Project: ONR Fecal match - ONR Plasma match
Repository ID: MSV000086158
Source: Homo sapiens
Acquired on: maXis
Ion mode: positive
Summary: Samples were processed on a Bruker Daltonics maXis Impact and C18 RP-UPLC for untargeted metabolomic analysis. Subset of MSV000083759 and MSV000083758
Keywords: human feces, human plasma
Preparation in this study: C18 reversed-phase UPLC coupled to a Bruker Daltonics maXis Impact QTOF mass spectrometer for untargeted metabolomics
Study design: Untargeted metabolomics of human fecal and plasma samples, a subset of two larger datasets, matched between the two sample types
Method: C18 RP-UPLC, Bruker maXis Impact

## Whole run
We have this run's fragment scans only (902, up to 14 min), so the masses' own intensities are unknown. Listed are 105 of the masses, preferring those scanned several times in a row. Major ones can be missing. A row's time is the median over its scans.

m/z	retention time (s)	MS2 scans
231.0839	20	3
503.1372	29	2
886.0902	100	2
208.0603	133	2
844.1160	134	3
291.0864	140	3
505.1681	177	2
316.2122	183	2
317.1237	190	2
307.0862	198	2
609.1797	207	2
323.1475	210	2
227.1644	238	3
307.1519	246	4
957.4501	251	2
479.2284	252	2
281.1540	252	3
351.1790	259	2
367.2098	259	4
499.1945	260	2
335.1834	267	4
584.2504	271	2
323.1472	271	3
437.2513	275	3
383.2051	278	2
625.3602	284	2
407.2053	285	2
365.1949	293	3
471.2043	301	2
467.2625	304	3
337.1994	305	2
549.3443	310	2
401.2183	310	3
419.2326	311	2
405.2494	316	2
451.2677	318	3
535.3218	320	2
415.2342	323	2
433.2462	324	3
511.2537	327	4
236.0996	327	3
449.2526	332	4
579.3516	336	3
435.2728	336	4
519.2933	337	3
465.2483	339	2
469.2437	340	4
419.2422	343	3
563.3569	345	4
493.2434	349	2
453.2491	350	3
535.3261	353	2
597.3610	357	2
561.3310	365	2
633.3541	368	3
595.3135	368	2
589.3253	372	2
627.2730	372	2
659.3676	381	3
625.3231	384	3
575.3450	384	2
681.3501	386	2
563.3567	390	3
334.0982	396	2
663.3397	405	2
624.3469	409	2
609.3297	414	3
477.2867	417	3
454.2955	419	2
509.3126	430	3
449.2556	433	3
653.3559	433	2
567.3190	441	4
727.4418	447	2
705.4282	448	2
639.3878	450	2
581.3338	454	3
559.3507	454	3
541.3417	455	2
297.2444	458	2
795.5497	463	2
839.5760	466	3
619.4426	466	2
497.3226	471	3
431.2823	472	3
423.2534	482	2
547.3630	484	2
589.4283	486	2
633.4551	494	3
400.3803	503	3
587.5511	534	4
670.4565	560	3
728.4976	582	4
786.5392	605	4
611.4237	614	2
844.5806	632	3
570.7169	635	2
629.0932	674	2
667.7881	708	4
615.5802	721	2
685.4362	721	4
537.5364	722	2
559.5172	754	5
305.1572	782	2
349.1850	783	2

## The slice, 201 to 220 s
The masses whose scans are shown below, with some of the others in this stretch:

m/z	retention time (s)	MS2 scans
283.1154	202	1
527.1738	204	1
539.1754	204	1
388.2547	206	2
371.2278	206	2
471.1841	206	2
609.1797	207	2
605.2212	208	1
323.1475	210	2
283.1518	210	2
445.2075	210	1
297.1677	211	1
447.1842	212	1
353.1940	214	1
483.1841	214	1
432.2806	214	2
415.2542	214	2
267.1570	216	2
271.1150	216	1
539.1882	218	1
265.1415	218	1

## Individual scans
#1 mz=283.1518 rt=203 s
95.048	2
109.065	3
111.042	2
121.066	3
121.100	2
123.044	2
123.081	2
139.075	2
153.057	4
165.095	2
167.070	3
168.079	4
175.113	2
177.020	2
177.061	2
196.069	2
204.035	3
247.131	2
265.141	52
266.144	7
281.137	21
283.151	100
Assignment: Ion formula probably C13H24NaO5+.
Assigned peaks:
  109.065: C7H9O+
  111.042: C4H8NaO2+
  139.075: C8H11O2+
  265.141: C13H22NaO4+
  283.151: precursor

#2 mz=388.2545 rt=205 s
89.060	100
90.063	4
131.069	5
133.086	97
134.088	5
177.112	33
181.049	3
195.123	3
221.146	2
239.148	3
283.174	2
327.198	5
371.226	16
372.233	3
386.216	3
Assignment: Likely Octaethylene glycol, OCCOCCOCCOCCOCCOCCOCCOCCO (C16H34O9, [M+NH4]+). Likely class: Organooxygen compounds.
Chance of each structure for C16H34O9 [M+NH4]+:
  Octaethylene glycol, OCCOCCOCCOCCOCCOCCOCCOCCO, p=0.89
  not listed, p=0.11
Assigned peaks:
  89.060: C4H9O2+ from *CCOCCO
  131.069: C6H11O3+
  133.086: C6H13O3+ from *CCOCCOCCO
  177.112: C8H17O4+ from *CCOCCOCCOCCO
  371.226: C16H35O9+

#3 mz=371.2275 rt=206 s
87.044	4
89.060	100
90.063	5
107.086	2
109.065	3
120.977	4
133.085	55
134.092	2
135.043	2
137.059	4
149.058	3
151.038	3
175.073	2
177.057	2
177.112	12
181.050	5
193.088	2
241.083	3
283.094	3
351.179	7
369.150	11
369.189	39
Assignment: Appears at about the same time as scan 2, and the two masses fit one molecule, C16H34O9, as [M+NH4]+ there and [M+H]+ here. Likely Octaethylene glycol, OCCOCCOCCOCCOCCOCCOCCOCCO (C16H34O9, [M+H]+). Likely class: Organooxygen compounds.
Chance of each structure for C16H34O9 [M+H]+:
  Octaethylene glycol, OCCOCCOCCOCCOCCOCCOCCOCCO, p=0.81
  not listed, p=0.19
Assigned peaks:
  87.044: C4H7O2+
  89.060: C4H9O2+ from *CCOCCO
  133.085: C6H13O3+ from *CCOCCOCCO
  177.112: C8H17O4+ from *CCOCCOCCOCCO
  181.050: C9H9O4+

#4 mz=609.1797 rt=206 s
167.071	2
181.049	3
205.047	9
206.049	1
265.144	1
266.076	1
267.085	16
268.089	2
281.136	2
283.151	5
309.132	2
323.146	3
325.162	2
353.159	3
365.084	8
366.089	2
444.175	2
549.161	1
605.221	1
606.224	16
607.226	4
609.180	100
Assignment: Ion C26H34NaO15+, likely [M+Na]+ of C26H34O15; structure open.
Chance of each structure for C26H34O15 [M+Na]+:
  COc1cc(C(=O)OCC2OC(Oc3c(OC)cc(C(O)C(O)CO)cc3OC)C(O)C(O)C2O)cc(OC)c1O (in silico), p=0.12
  COc1cc(C(=O)OCC2OC(OC(CO)C(O)c3cc(OC)c(O)c(OC)c3)C(O)C(O)C2O)cc(OC)c1O, p=0.11
  not listed, p=0.77
Assigned peaks:
  167.071: C9H11O3+
  181.049: C9H9O4+
  205.047: C9H10NaO4+
  265.144: C15H21O4+
  323.146: C15H24NaO6+
  609.180: precursor

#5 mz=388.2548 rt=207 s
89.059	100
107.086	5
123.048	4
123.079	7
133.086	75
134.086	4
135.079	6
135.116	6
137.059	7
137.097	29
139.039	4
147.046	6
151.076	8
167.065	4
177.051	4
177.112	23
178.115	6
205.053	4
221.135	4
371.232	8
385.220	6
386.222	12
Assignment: Likely Octaethylene glycol, OCCOCCOCCOCCOCCOCCOCCOCCO (C16H34O9, [M+NH4]+). Likely class: Organooxygen compounds. A better scan would help confirm this.
Chance of each structure for C16H34O9 [M+NH4]+:
  Octaethylene glycol, OCCOCCOCCOCCOCCOCCOCCOCCO, p=0.85
  not listed, p=0.15
Assigned peaks:
  89.059: C4H9O2+ from *CCOCCO
  107.086: C8H11+
  133.086: C6H13O3+ from *CCOCCOCCO
  135.116: C10H15+
  137.059: C8H9O2+
  137.097: C9H13O+
  139.039: C7H7O3+
  151.076: C9H11O2+
  177.112: C8H17O4+ from *CCOCCOCCOCCO

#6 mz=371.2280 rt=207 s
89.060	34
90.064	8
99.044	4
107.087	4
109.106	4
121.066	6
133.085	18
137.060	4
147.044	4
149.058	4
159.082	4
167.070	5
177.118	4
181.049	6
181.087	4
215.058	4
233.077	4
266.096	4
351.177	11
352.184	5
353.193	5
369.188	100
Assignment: Elutes with scan 2, and the two masses fit one molecule, C16H34O9, as [M+NH4]+ there and [M+H]+ here. So this ion is probably C16H35O9+.

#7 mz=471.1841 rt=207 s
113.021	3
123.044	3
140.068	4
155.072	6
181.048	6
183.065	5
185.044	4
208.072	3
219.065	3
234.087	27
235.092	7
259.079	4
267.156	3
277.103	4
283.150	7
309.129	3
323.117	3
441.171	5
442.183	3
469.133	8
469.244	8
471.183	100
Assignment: Ion C20H32NaO11+, likely [M+Na]+ of C20H32O11; structure open. A better scan would help confirm this.
Chance of each structure for C20H32O11 [M+Na]+:
  COc1cc(CCCO)cc(OC)c1OC(CO)COC1OC(CO)C(O)C(O)C1O (in silico), p=0.17
  COc1cc(OC(CO)COC2OC(CO)C(O)C(O)C2O)c(OC)cc1CCCO, p=0.11
  not listed, p=0.72
Assigned peaks:
  113.021: C3H6NaO3+
  123.044: C7H7O2+
  181.048: C9H9O4+
  183.065: C9H11O4+
  185.044: C8H9O5+
  219.065: C12H11O4+
  267.156: C13H24NaO4+
  277.103: C13H18NaO5+
  283.150: C13H24NaO5+
  309.129: C14H22NaO6+
  441.171: C19H30NaO10+
  471.183: precursor

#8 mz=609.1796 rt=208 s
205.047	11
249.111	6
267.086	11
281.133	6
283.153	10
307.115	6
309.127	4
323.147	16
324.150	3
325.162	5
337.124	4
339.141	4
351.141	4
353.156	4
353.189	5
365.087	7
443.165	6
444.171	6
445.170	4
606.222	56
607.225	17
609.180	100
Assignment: Ion C26H34NaO15+, likely [M+Na]+ of C26H34O15; structure open.
Chance of each structure for C26H34O15 [M+Na]+:
  COc1cc(C(=O)OCC2OC(Oc3c(OC)cc(C(O)C(O)CO)cc3OC)C(O)C(O)C2O)cc(OC)c1O (in silico), p=0.11
  COc1cc(C(=O)OCC2OC(OC(CO)C(O)c3cc(OC)c(O)c(OC)c3)C(O)C(O)C2O)cc(OC)c1O, p=0.10
  not listed, p=0.79
Assigned peaks:
  205.047: C9H10NaO4+
  309.127: C23H17O+
  337.124: C15H22NaO7+
  365.087: C17H17O9+
  443.165: C22H28NaO8+
  609.180: precursor

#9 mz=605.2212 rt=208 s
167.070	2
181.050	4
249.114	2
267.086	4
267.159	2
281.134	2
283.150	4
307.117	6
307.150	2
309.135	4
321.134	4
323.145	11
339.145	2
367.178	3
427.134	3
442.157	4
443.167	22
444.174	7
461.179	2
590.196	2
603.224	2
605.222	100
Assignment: Ion formula probably C28H38NaO13+.
Chance of each structure for C28H38O13 [M+Na]+:
  5,5'-Dimethoxylariciresinol 4-O-glucoside, COc1cc(CC2COC(c3cc(OC)c(OC4OC(CO)C(O)C(O)C4O)c(OC)c3)C2CO)cc(OC)c1O, p=0.08
  Tortoside B (Manglieside E), COc1cc(C2OCC(Cc3cc(OC)c(OC4OC(CO)C(O)C(O)C4O)c(OC)c3)C2CO)cc(OC)c1O, p=0.06
  not listed, p=0.86
Assigned peaks:
  167.070: C9H11O3+
  181.050: C9H9O4+
  249.114: C14H17O4+
  267.159: C15H23O4+
  309.135: C16H21O6+
  321.134: C17H21O6+
  339.145: C17H23O7+
  427.134: C21H24NaO8+
  443.167: C22H28NaO8+
  605.222: precursor

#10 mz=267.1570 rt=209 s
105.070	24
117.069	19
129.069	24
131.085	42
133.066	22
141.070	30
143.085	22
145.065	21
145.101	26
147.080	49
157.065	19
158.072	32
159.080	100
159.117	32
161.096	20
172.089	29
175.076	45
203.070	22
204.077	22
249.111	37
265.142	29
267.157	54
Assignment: Small ions: 159.117 C12H15+, 145.101 C11H13+, 131.085 C10H11+, 105.070 C8H9+.

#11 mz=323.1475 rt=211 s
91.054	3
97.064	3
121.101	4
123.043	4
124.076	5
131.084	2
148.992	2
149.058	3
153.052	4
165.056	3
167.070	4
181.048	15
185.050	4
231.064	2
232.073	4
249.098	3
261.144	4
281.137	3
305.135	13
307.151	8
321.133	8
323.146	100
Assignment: Mass differences fit H2O to 305.135, C2H2O to 281.137. Small ions: 124.076 C7H10NO+, 121.101 C9H13+, 91.054 C7H7+. Commonly read as 91.054 (benzyl or tropylium), though other structures fit.

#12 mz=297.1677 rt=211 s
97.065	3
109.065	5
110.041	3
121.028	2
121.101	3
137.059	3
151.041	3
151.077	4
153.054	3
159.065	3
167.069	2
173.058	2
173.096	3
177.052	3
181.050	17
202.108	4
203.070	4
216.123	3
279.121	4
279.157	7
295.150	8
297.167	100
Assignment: Mass differences fit H2O to 279.157. Small ions: 121.101 C9H13+.

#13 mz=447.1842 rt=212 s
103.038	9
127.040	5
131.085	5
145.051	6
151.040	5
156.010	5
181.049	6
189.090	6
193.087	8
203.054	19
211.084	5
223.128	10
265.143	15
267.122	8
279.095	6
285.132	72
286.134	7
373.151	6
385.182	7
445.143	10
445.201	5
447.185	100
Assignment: Mass differences fit C6H10O5 to 285.132, C6H12O6 to 267.122. Small ions: 103.038 C4H7O3+.

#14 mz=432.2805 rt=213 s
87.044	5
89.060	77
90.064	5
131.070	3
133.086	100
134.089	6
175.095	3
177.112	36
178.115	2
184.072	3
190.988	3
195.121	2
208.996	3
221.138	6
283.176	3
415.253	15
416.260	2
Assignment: Likely Nonaethylene glycol, OCCOCCOCCOCCOCCOCCOCCOCCOCCO (C18H38O10, [M+NH4]+). Likely class: Organooxygen compounds.
Chance of each structure for C18H38O10 [M+NH4]+:
  Nonaethylene glycol, OCCOCCOCCOCCOCCOCCOCCOCCOCCO, p=0.87
  not listed, p=0.13
Assigned peaks:
  87.044: C4H7O2+
  89.060: C4H9O2+ from *CCOCCO
  133.086: C6H13O3+ from *CCOCCOCCO
  177.112: C8H17O4+ from *CCOCCOCCOCCO
  221.138: C10H21O5+ from *CCOCCOCCOCCOCCO
  415.253: C18H39O10+

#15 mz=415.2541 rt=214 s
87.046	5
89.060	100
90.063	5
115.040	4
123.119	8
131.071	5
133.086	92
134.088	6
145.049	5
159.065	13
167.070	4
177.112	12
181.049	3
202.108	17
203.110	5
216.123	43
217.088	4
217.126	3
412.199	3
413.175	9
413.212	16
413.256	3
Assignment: Appears at about the same time as scan 14, and the two masses fit one molecule, C18H38O10, as [M+NH4]+ there and [M+H]+ here. Likely Nonaethylene glycol, OCCOCCOCCOCCOCCOCCOCCOCCOCCO (C18H38O10, [M+H]+). Likely class: Organooxygen compounds.
Chance of each structure for C18H38O10 [M+H]+:
  Nonaethylene glycol, OCCOCCOCCOCCOCCOCCOCCOCCOCCO, p=0.84
  not listed, p=0.16
Assigned peaks:
  89.060: C4H9O2+ from *CCOCCO
  131.071: C6H11O3+
  133.086: C6H13O3+ from *CCOCCOCCO
  145.049: C6H9O4+
  159.065: C7H11O4+
  167.070: C9H11O3+
  177.112: C8H17O4+ from *CCOCCOCCOCCO

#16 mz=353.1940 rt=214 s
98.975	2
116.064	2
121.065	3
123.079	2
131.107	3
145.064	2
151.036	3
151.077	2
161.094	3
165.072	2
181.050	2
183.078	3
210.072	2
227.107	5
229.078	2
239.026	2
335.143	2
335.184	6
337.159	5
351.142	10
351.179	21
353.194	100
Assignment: Mass differences fit H2O to 335.184.

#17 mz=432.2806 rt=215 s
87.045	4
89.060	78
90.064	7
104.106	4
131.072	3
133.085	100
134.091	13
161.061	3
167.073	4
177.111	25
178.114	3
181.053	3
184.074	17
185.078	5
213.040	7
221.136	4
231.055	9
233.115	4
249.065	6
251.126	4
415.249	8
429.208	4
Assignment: Likely Nonaethylene glycol, OCCOCCOCCOCCOCCOCCOCCOCCOCCO (C18H38O10, [M+NH4]+). Likely class: Organooxygen compounds.
Chance of each structure for C18H38O10 [M+NH4]+:
  Nonaethylene glycol, OCCOCCOCCOCCOCCOCCOCCOCCOCCO, p=0.83
  not listed, p=0.17
Assigned peaks:
  89.060: C4H9O2+ from *CCOCCO
  133.085: C6H13O3+ from *CCOCCOCCO
  177.111: C8H17O4+ from *CCOCCOCCOCCO

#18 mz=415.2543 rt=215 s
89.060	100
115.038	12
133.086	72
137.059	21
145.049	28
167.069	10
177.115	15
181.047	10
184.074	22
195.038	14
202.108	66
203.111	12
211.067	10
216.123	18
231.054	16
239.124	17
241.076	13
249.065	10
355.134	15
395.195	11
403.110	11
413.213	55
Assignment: Elutes with scan 14, and together they fit one molecule, C18H38O10, as [M+NH4]+ there and [M+H]+ here. The ion is then C18H39O10+.

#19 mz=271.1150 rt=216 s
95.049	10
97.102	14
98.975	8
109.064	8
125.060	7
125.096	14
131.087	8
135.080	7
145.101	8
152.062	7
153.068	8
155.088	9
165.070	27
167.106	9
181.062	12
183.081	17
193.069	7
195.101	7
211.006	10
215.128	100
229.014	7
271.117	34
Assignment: Small ions: 145.101 C11H13+, 97.102 C7H13+.

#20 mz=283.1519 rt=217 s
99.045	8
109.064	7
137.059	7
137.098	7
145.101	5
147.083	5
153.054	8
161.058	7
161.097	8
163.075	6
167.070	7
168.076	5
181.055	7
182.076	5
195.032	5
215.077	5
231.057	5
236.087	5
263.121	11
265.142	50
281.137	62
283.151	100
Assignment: Mass differences fit H2O to 265.142. Formula candidates: C15H23O5+ 0.78; C13H24NaO5+ 0.11. Top candidate: [M+H]+ of C15H22O5. Under C15H23O5+: assigned ions: 265.142 C15H21O4+, 167.070 C9H11O3+, 163.075 C10H11O2+, 161.097 C11H13O+, 153.054 C8H9O3+, 145.101 C11H13+, 137.059 C8H9O2+, 109.064 C7H9O+, 99.045 C5H7O2+.

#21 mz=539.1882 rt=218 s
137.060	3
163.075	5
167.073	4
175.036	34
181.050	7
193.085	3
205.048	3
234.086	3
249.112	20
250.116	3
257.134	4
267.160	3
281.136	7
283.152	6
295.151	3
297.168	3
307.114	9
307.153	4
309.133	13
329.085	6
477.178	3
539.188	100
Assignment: Formula candidates: C27H32NaO10+ 0.21.

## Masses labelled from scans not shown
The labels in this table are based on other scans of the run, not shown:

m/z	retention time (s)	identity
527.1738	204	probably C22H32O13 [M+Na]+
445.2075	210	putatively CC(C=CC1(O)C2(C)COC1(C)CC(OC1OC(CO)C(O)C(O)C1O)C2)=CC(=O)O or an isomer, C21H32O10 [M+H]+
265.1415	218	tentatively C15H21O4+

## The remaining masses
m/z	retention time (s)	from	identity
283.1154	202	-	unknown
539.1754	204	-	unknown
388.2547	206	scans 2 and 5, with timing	probably [M+NH4]+ of the molecule that gives 371.2278 (likely Octaethylene glycol), usually a lab contaminant
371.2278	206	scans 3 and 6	likely Octaethylene glycol, C16H34O9 [M+H]+, usually a lab contaminant
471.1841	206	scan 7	probably C20H32O11 [M+Na]+
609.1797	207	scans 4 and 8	probably C26H34O15 [M+Na]+
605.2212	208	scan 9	tentatively C28H38NaO13+
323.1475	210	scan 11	unknown
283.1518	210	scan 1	tentatively C13H24NaO5+
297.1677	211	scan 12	unknown
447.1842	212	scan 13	unknown
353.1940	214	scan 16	unknown
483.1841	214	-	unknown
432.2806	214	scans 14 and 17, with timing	probably [M+NH4]+ of the molecule that gives 415.2542 (likely Nonaethylene glycol), usually a lab contaminant
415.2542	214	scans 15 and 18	likely Nonaethylene glycol, C18H38O10 [M+H]+, usually a lab contaminant
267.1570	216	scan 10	unknown
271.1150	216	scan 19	unknown
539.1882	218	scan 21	unknown

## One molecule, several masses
- At 206 s, 2 masses probably come from one molecule, likely Octaethylene glycol (C16H34O9), usually a lab contaminant: 371.2278 [M+H]+ and 388.2547 [M+NH4]+.
- At 214 s, 2 masses probably come from one molecule, likely Nonaethylene glycol (C18H38O10), usually a lab contaminant: 415.2542 [M+H]+ and 432.2806 [M+NH4]+.